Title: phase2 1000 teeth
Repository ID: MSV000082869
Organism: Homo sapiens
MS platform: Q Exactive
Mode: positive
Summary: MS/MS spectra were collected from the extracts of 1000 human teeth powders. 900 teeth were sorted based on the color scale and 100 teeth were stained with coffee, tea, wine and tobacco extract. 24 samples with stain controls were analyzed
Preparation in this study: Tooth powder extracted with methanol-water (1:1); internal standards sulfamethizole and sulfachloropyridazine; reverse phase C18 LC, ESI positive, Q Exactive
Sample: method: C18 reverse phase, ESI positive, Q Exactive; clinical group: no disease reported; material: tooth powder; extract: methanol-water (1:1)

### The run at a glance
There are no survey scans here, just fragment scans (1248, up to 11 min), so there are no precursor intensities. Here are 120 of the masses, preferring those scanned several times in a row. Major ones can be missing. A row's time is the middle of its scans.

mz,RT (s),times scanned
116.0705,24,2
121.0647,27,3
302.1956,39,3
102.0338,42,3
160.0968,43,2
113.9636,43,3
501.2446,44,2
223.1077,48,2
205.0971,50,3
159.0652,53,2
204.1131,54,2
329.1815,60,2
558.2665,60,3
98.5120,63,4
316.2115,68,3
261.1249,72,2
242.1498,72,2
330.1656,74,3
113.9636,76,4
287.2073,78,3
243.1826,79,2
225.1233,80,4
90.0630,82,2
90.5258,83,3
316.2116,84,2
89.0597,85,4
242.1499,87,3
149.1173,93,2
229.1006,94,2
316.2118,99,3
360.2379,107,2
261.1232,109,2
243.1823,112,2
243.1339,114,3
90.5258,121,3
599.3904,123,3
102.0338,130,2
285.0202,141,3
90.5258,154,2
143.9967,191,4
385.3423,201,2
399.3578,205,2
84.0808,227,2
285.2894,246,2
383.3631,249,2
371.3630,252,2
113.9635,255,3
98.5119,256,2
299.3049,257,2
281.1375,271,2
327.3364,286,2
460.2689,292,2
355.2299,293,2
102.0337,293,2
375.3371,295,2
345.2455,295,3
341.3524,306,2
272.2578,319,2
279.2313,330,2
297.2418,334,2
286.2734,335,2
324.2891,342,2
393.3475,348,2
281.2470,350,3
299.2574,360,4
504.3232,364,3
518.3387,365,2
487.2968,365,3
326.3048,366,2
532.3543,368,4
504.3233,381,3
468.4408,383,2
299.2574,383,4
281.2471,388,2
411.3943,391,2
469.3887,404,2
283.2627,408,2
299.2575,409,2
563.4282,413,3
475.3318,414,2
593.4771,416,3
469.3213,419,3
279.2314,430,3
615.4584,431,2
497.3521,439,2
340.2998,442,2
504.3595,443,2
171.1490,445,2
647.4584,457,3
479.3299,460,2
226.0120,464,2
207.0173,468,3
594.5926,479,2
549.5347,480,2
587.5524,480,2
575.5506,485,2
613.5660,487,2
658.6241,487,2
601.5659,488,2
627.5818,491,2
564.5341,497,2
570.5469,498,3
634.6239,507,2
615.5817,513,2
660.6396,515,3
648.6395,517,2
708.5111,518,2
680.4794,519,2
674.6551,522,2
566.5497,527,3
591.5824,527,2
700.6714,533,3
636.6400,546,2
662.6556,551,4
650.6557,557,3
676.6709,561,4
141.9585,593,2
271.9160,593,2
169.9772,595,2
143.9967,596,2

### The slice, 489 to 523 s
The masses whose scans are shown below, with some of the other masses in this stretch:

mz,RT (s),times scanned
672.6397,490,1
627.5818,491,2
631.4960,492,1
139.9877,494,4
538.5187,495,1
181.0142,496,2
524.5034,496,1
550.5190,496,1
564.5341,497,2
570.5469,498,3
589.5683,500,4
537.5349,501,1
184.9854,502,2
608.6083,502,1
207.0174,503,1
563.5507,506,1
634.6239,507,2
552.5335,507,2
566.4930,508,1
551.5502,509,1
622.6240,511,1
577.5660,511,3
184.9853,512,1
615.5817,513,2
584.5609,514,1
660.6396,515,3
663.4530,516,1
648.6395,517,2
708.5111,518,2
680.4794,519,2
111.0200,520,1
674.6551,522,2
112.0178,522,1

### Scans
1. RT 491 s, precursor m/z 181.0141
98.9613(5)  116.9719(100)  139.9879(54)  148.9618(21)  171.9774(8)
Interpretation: Likely inorganic or metal-containing ion.

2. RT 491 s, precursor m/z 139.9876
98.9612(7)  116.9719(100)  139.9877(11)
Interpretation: Likely inorganic or metal-containing ion. A better scan would help confirm this.

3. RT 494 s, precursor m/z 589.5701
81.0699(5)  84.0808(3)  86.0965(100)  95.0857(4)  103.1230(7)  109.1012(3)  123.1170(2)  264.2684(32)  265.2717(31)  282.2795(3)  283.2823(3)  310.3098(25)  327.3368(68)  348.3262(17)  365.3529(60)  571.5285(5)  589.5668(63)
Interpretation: Fragments with one fitting formula: 103.1230 C5H15N2+, 86.0965 C5H12N+.

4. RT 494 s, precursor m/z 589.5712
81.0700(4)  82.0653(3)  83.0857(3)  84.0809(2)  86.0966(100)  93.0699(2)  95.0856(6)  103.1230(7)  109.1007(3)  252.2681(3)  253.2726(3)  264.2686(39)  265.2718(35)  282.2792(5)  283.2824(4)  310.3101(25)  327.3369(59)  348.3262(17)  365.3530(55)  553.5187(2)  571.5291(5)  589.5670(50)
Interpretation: Fragments with one fitting formula: 103.1230 C5H15N2+, 95.0856 C7H11+, 86.0966 C5H12N+.

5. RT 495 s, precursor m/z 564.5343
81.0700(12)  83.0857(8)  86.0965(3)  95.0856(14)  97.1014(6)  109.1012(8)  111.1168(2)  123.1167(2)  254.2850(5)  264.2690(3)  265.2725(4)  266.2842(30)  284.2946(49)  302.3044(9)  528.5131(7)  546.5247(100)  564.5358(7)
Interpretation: A weak lead: Cer 36:2;O2, C36H69NO3, [M+H]+.
Assigned peaks:
- 564.5358 C36H70NO3+ precursor
- 546.5247 C36H68NO2+ (loss of H2O)
- 528.5131 C36H66NO+ (loss of 2 H2O)
- 302.3044 C18H40NO2+
- 284.2946 C18H38NO+
- 266.2842 C18H36N+
- 254.2850 C17H36N+
- 109.1012 C8H13+
- 97.1014 C7H13+
- 95.0856 C7H11+
- 83.0857 C6H11+
- 81.0700 C6H9+

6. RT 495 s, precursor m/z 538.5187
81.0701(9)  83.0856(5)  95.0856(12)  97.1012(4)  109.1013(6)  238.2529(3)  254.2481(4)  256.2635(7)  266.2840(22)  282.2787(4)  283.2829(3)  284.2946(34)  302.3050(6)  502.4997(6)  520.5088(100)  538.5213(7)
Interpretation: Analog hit: Cer 32:0;O2 | [M+H]+ | delta +26.0157 | +C2H2. Formula C34H67NO3, [M+H]+. Suggests C2H2 more (two carbons and a double bond).
Assigned peaks:
- 538.5213 C34H68NO3+ precursor
- 520.5088 C34H66NO2+ (loss of H2O)
- 502.4997 C34H64NO+ (loss of 2 H2O)
- 302.3050 C18H40NO2+
- 284.2946 C18H38NO+
- 282.2787 C18H36NO+
- 266.2840 C18H36N+
- 256.2635 C16H34NO+
- 254.2481 C16H32NO+
- 238.2529 C16H32N+
- 109.1013 C8H13+
- 97.1012 C7H13+
- 95.0856 C7H11+

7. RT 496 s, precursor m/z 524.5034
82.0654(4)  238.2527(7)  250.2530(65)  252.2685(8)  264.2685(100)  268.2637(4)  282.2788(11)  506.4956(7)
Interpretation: Lipid: Cer 33:1;O2 (C33H65NO3, [M+H]+).
Assigned peaks:
- 282.2788 C18H36NO+
- 268.2637 C17H34NO+
- 264.2685 C18H34N+
- 252.2685 C17H34N+
- 250.2530 C17H32N+
- 238.2527 C16H32N+

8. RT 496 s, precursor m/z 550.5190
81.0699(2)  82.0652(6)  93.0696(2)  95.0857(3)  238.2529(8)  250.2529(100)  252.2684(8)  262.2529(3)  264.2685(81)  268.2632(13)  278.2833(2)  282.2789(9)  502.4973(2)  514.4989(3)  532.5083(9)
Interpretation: ceramide; Cer 35:2;O2; C35H67NO3; [M+H]+.
Assigned peaks:
- 532.5083 C35H66NO2+ (loss of H2O)
- 282.2789 C18H36NO+
- 268.2632 C17H34NO+
- 264.2685 C18H34N+
- 252.2684 C17H34N+
- 250.2529 C17H32N+
- 238.2529 C16H32N+
- 82.0652 C5H8N+

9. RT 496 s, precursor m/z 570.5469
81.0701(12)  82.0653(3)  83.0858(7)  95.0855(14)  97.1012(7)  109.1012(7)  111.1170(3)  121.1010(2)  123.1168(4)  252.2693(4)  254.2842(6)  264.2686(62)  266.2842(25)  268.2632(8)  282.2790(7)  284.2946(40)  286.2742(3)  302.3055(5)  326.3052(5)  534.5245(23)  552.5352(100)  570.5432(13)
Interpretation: Ion C35H72NO4+, likely [M+H]+ of C35H71NO4; structure open.
Assigned peaks:
- 570.5432 C35H72NO4+ precursor
- 552.5352 C35H70NO3+ (loss of H2O)
- 534.5245 C35H68NO2+ (loss of 2 H2O)
- 326.3052 C20H40NO2+
- 302.3055 C18H40NO2+
- 284.2946 C18H38NO+
- 282.2790 C18H36NO+
- 268.2632 C17H34NO+
- 266.2842 C18H36N+
- 264.2686 C18H34N+
- 254.2842 C17H36N+
- 252.2693 C17H34N+
- 109.1012 C8H13+
- 97.1012 C7H13+
- 95.0855 C7H11+
- 83.0858 C6H11+
- 81.0701 C6H9+

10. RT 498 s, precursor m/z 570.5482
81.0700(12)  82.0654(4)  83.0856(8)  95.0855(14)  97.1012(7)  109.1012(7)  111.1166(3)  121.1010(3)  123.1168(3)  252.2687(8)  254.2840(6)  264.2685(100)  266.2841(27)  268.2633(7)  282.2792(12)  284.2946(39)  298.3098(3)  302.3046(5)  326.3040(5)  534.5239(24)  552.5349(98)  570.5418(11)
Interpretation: Ion C35H72NO4+, likely [M+H]+ of C35H71NO4; structure open.
Assigned peaks:
- 570.5418 C35H72NO4+ precursor
- 552.5349 C35H70NO3+ (loss of H2O)
- 534.5239 C35H68NO2+ (loss of 2 H2O)
- 326.3040 C20H40NO2+
- 302.3046 C18H40NO2+
- 284.2946 C18H38NO+
- 282.2792 C18H36NO+
- 268.2633 C17H34NO+
- 266.2841 C18H36N+
- 264.2685 C18H34N+
- 254.2840 C17H36N+
- 252.2687 C17H34N+
- 109.1012 C8H13+
- 97.1012 C7H13+
- 95.0855 C7H11+
- 83.0856 C6H11+
- 82.0654 C5H8N+
- 81.0700 C6H9+

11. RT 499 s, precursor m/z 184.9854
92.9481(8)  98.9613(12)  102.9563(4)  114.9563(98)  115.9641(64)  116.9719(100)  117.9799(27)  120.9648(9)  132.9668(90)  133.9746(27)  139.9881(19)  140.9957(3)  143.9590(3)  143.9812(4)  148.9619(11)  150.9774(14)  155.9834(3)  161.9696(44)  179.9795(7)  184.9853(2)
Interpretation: Likely inorganic or metal-containing ion.

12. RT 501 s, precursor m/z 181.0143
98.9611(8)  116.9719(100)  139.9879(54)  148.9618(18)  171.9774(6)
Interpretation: Likely inorganic or metal-containing ion.

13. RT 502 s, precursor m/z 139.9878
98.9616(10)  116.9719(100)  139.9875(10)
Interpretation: Likely inorganic or metal-containing ion.

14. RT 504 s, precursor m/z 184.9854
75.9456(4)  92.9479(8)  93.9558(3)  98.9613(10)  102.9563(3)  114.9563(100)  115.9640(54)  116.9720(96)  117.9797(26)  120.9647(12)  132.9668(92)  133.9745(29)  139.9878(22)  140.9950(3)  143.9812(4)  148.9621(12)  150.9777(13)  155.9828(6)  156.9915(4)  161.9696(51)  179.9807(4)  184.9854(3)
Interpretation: Likely inorganic or metal-containing ion.

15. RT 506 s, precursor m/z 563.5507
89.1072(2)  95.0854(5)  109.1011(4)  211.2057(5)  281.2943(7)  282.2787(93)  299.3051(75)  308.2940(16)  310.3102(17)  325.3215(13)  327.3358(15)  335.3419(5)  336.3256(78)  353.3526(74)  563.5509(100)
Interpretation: Composition C36H71N2O2+; not identified further.
Assigned peaks:
- 563.5509 C36H71N2O2+ precursor
- 353.3526 C22H45N2O+
- 336.3256 C22H42NO+
- 335.3419 C22H43N2+
- 327.3358 C20H43N2O+
- 325.3215 C20H41N2O+
- 310.3102 C20H40NO+
- 308.2940 C20H38NO+
- 299.3051 C18H39N2O+
- 282.2787 C18H36NO+
- 281.2943 C18H37N2+
- 211.2057 C14H27O+
- 109.1011 C8H13+
- 95.0854 C7H11+

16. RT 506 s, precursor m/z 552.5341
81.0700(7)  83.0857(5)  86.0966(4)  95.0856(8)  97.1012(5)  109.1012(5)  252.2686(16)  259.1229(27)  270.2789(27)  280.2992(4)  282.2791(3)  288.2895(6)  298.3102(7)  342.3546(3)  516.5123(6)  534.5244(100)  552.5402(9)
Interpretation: Ion C35H70NO3+, likely [M+H]+ of C35H69NO3; structure open. Likely class: Sphingolipids.
Assigned peaks:
- 552.5402 C35H70NO3+ precursor
- 534.5244 C35H68NO2+ (loss of H2O)
- 516.5123 C35H66NO+ (loss of 2 H2O)
- 298.3102 C19H40NO+
- 288.2895 C17H38NO2+
- 270.2789 C17H36NO+
- 252.2686 C17H34N+
- 109.1012 C8H13+
- 97.1012 C7H13+
- 95.0856 C7H11+
- 86.0966 C5H12N+
- 83.0857 C6H11+
- 81.0700 C6H9+

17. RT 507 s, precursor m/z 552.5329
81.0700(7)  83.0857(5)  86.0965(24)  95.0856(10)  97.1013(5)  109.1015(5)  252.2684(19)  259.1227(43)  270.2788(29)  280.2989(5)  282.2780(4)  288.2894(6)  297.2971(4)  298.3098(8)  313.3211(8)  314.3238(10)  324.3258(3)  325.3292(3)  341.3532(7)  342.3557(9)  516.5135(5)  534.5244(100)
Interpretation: Ion C35H70NO3+, likely [M+H]+ of C35H69NO3; structure open. A better scan would help confirm this.
Assigned peaks:
- 534.5244 C35H68NO2+ (loss of H2O)
- 516.5135 C35H66NO+ (loss of 2 H2O)
- 298.3098 C19H40NO+
- 288.2894 C17H38NO2+
- 280.2989 C19H38N+
- 270.2788 C17H36NO+
- 252.2684 C17H34N+
- 109.1015 C8H13+
- 97.1013 C7H13+
- 95.0856 C7H11+
- 86.0965 C5H12N+
- 83.0857 C6H11+
- 81.0700 C6H9+

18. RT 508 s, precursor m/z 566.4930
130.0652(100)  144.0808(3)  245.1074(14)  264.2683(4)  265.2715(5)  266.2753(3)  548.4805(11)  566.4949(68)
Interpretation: Level 4: C38H63NO2 | [M+H]+.
Assigned peaks:
- 566.4949 C38H64NO2+ precursor
- 548.4805 C38H62NO+ (loss of H2O)
- 130.0652 C9H8N+

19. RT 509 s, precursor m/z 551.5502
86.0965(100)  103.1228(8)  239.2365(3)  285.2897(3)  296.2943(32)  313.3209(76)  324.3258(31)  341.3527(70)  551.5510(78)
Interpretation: Ion C35H71N2O2+, likely [M+H]+ of C35H70N2O2; structure open.
Chance of each structure for C35H70N2O2 [M+H]+:
- CCCCCCCCCCCCCCCC(=O)NCCCCCNC(=O)CCCCCCCCCCCCC (in silico), p=18%
- other, p=82%
Assigned peaks:
- 551.5510 C35H71N2O2+ precursor
- 341.3527 C21H45N2O+
- 324.3258 C21H42NO+
- 313.3209 C19H41N2O+
- 296.2943 C19H38NO+
- 103.1228 C5H15N2+
- 86.0965 C5H12N+

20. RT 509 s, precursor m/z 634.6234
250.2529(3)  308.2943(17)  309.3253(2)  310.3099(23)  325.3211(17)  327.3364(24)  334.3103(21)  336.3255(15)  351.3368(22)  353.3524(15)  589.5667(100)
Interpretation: Tentative formulas, best first: C40H80N3O2+ 0.17. Losses from the precursor: C2H7N to 589.5667.

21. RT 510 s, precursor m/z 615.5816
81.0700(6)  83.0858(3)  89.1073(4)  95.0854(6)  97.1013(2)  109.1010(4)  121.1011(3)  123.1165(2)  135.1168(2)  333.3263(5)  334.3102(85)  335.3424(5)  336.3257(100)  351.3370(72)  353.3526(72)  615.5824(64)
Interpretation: Ion C40H75N2O2+, likely [M+H]+ of C40H74N2O2; structure open. Likely class: Fatty Acyls.
Chance of each structure for C40H74N2O2 [M+H]+:
- CCCCCC=CCC=CCCCCCCCC(=O)NCCCCNC(=O)CCCCCCCC=CCCCCCCCC (in silico), p=18%
- CCCCCC=CCC=CCCCCCCCC(=O)NCC(C)CNC(=O)CCCCCCCC=CCCCCCCCC (in silico), p=5%
- other, p=77%
Assigned peaks:
- 615.5824 C40H75N2O2+ precursor
- 353.3526 C22H45N2O+
- 351.3370 C22H43N2O+
- 336.3257 C22H42NO+
- 335.3424 C22H43N2+
- 334.3102 C22H40NO+
- 333.3263 C22H41N2+
- 95.0854 C7H11+
- 89.1073 C4H13N2+
- 81.0700 C6H9+

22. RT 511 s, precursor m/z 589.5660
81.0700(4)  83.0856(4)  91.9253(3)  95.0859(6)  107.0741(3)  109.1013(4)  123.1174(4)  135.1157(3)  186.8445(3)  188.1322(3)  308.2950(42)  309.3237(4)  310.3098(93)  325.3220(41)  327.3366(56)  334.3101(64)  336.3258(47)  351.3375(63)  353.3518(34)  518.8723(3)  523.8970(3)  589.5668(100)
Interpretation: Ion C38H73N2O2+, likely [M+H]+ of C38H72N2O2; structure open. Likely class: Fatty Acyls.
Chance of each structure for C38H72N2O2 [M+H]+:
- CCCCCC=CCC=CCCCCCCCC(=O)NCCCCNC(=O)CCCCCCCCCCCCCCC (in silico), p=19%
- other, p=81%
Assigned peaks:
- 589.5668 C38H73N2O2+ precursor
- 353.3518 C22H45N2O+
- 351.3375 C22H43N2O+
- 336.3258 C22H42NO+
- 334.3101 C22H40NO+
- 327.3366 C20H43N2O+
- 325.3220 C20H41N2O+
- 310.3098 C20H40NO+
- 308.2950 C20H38NO+
- 109.1013 C8H13+
- 95.0859 C7H11+
- 83.0856 C6H11+
- 81.0700 C6H9+

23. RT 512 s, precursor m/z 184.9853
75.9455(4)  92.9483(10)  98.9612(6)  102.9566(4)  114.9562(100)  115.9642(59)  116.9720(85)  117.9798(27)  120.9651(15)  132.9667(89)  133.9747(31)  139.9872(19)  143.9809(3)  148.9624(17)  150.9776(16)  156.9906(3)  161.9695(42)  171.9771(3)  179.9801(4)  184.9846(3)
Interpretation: Likely inorganic or metal-containing ion.

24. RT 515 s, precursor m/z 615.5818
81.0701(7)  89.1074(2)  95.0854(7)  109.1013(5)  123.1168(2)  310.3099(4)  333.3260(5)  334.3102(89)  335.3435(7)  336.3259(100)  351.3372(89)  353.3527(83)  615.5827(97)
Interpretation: Ion C40H75N2O2+, likely [M+H]+ of C40H74N2O2; structure open. Likely class: Fatty Acyls.
Chance of each structure for C40H74N2O2 [M+H]+:
- CCCCCC=CCC=CCCCCCCCC(=O)NCCCCNC(=O)CCCCCCCC=CCCCCCCCC (in silico), p=18%
- CCCCCC=CCC=CCCCCCCCC(=O)NCC(C)CNC(=O)CCCCCCCC=CCCCCCCCC (in silico), p=5%
- other, p=77%
Assigned peaks:
- 615.5827 C40H75N2O2+ precursor
- 353.3527 C22H45N2O+
- 351.3372 C22H43N2O+
- 336.3259 C22H42NO+
- 335.3435 C22H43N2+
- 334.3102 C22H40NO+
- 333.3260 C22H41N2+
- 109.1013 C8H13+
- 95.0854 C7H11+
- 81.0701 C6H9+

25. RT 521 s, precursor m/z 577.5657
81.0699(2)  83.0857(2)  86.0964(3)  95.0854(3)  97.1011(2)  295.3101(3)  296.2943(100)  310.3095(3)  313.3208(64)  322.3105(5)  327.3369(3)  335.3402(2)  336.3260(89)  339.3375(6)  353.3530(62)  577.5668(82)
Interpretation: Composition C37H73N2O2+; not identified further. Likely class: Fatty Acyls.
Assigned peaks:
- 577.5668 C37H73N2O2+ precursor
- 353.3530 C22H45N2O+
- 339.3375 C21H43N2O+
- 336.3260 C22H42NO+
- 322.3105 C21H40NO+
- 313.3208 C19H41N2O+
- 296.2943 C19H38NO+

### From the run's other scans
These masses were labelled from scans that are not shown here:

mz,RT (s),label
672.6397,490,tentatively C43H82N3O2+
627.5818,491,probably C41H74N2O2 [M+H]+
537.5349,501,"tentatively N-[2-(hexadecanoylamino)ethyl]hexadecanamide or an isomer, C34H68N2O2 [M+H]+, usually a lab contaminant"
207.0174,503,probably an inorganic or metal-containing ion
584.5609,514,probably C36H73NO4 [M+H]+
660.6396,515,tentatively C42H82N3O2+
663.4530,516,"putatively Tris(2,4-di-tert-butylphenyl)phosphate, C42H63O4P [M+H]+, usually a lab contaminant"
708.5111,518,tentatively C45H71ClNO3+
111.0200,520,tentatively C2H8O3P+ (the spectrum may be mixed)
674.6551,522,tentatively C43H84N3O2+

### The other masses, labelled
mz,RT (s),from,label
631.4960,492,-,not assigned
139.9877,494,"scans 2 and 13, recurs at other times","probably an inorganic or metal-containing ion (perhaps background, or a peak's tail)"
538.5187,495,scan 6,probably C34H67NO3 [M+H]+
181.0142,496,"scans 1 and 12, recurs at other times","probably an inorganic or metal-containing ion (perhaps background, or a peak's tail)"
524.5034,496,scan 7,"Cer 33:1;O2, C33H65NO3 [M+H]+"
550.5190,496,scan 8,"Cer 35:2;O2, C35H67NO3 [M+H]+"
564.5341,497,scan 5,"tentatively Cer 36:2;O2, C36H69NO3 [M+H]+"
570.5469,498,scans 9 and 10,probably C35H71NO4 [M+H]+
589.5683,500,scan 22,probably C38H72N2O2 [M+H]+
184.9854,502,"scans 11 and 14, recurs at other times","probably an inorganic or metal-containing ion (perhaps background, or a peak's tail)"
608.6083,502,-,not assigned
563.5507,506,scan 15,C36H71N2O2+
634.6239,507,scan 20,not assigned
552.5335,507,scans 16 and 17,probably C35H69NO3 [M+H]+
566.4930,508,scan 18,probably C38H63NO2 [M+H]+
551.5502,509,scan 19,probably C35H70N2O2 [M+H]+
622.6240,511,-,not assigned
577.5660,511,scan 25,C37H73N2O2+
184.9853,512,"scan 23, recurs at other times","probably an inorganic or metal-containing ion (perhaps background, or a peak's tail)"
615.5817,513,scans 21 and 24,probably C40H74N2O2 [M+H]+
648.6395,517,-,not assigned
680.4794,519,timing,"probably [M+NH4]+ of the molecule that gives 663.4530 (putatively Tris(2,4-di-tert-butylphenyl)phosphate), usually a lab contaminant"
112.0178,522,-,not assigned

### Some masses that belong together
- At 516 s, 2 masses probably come from one molecule, putatively Tris(2,4-di-tert-butylphenyl)phosphate (C42H63O4P), usually a lab contaminant: 663.4530 [M+H]+ and 680.4794 [M+NH4]+.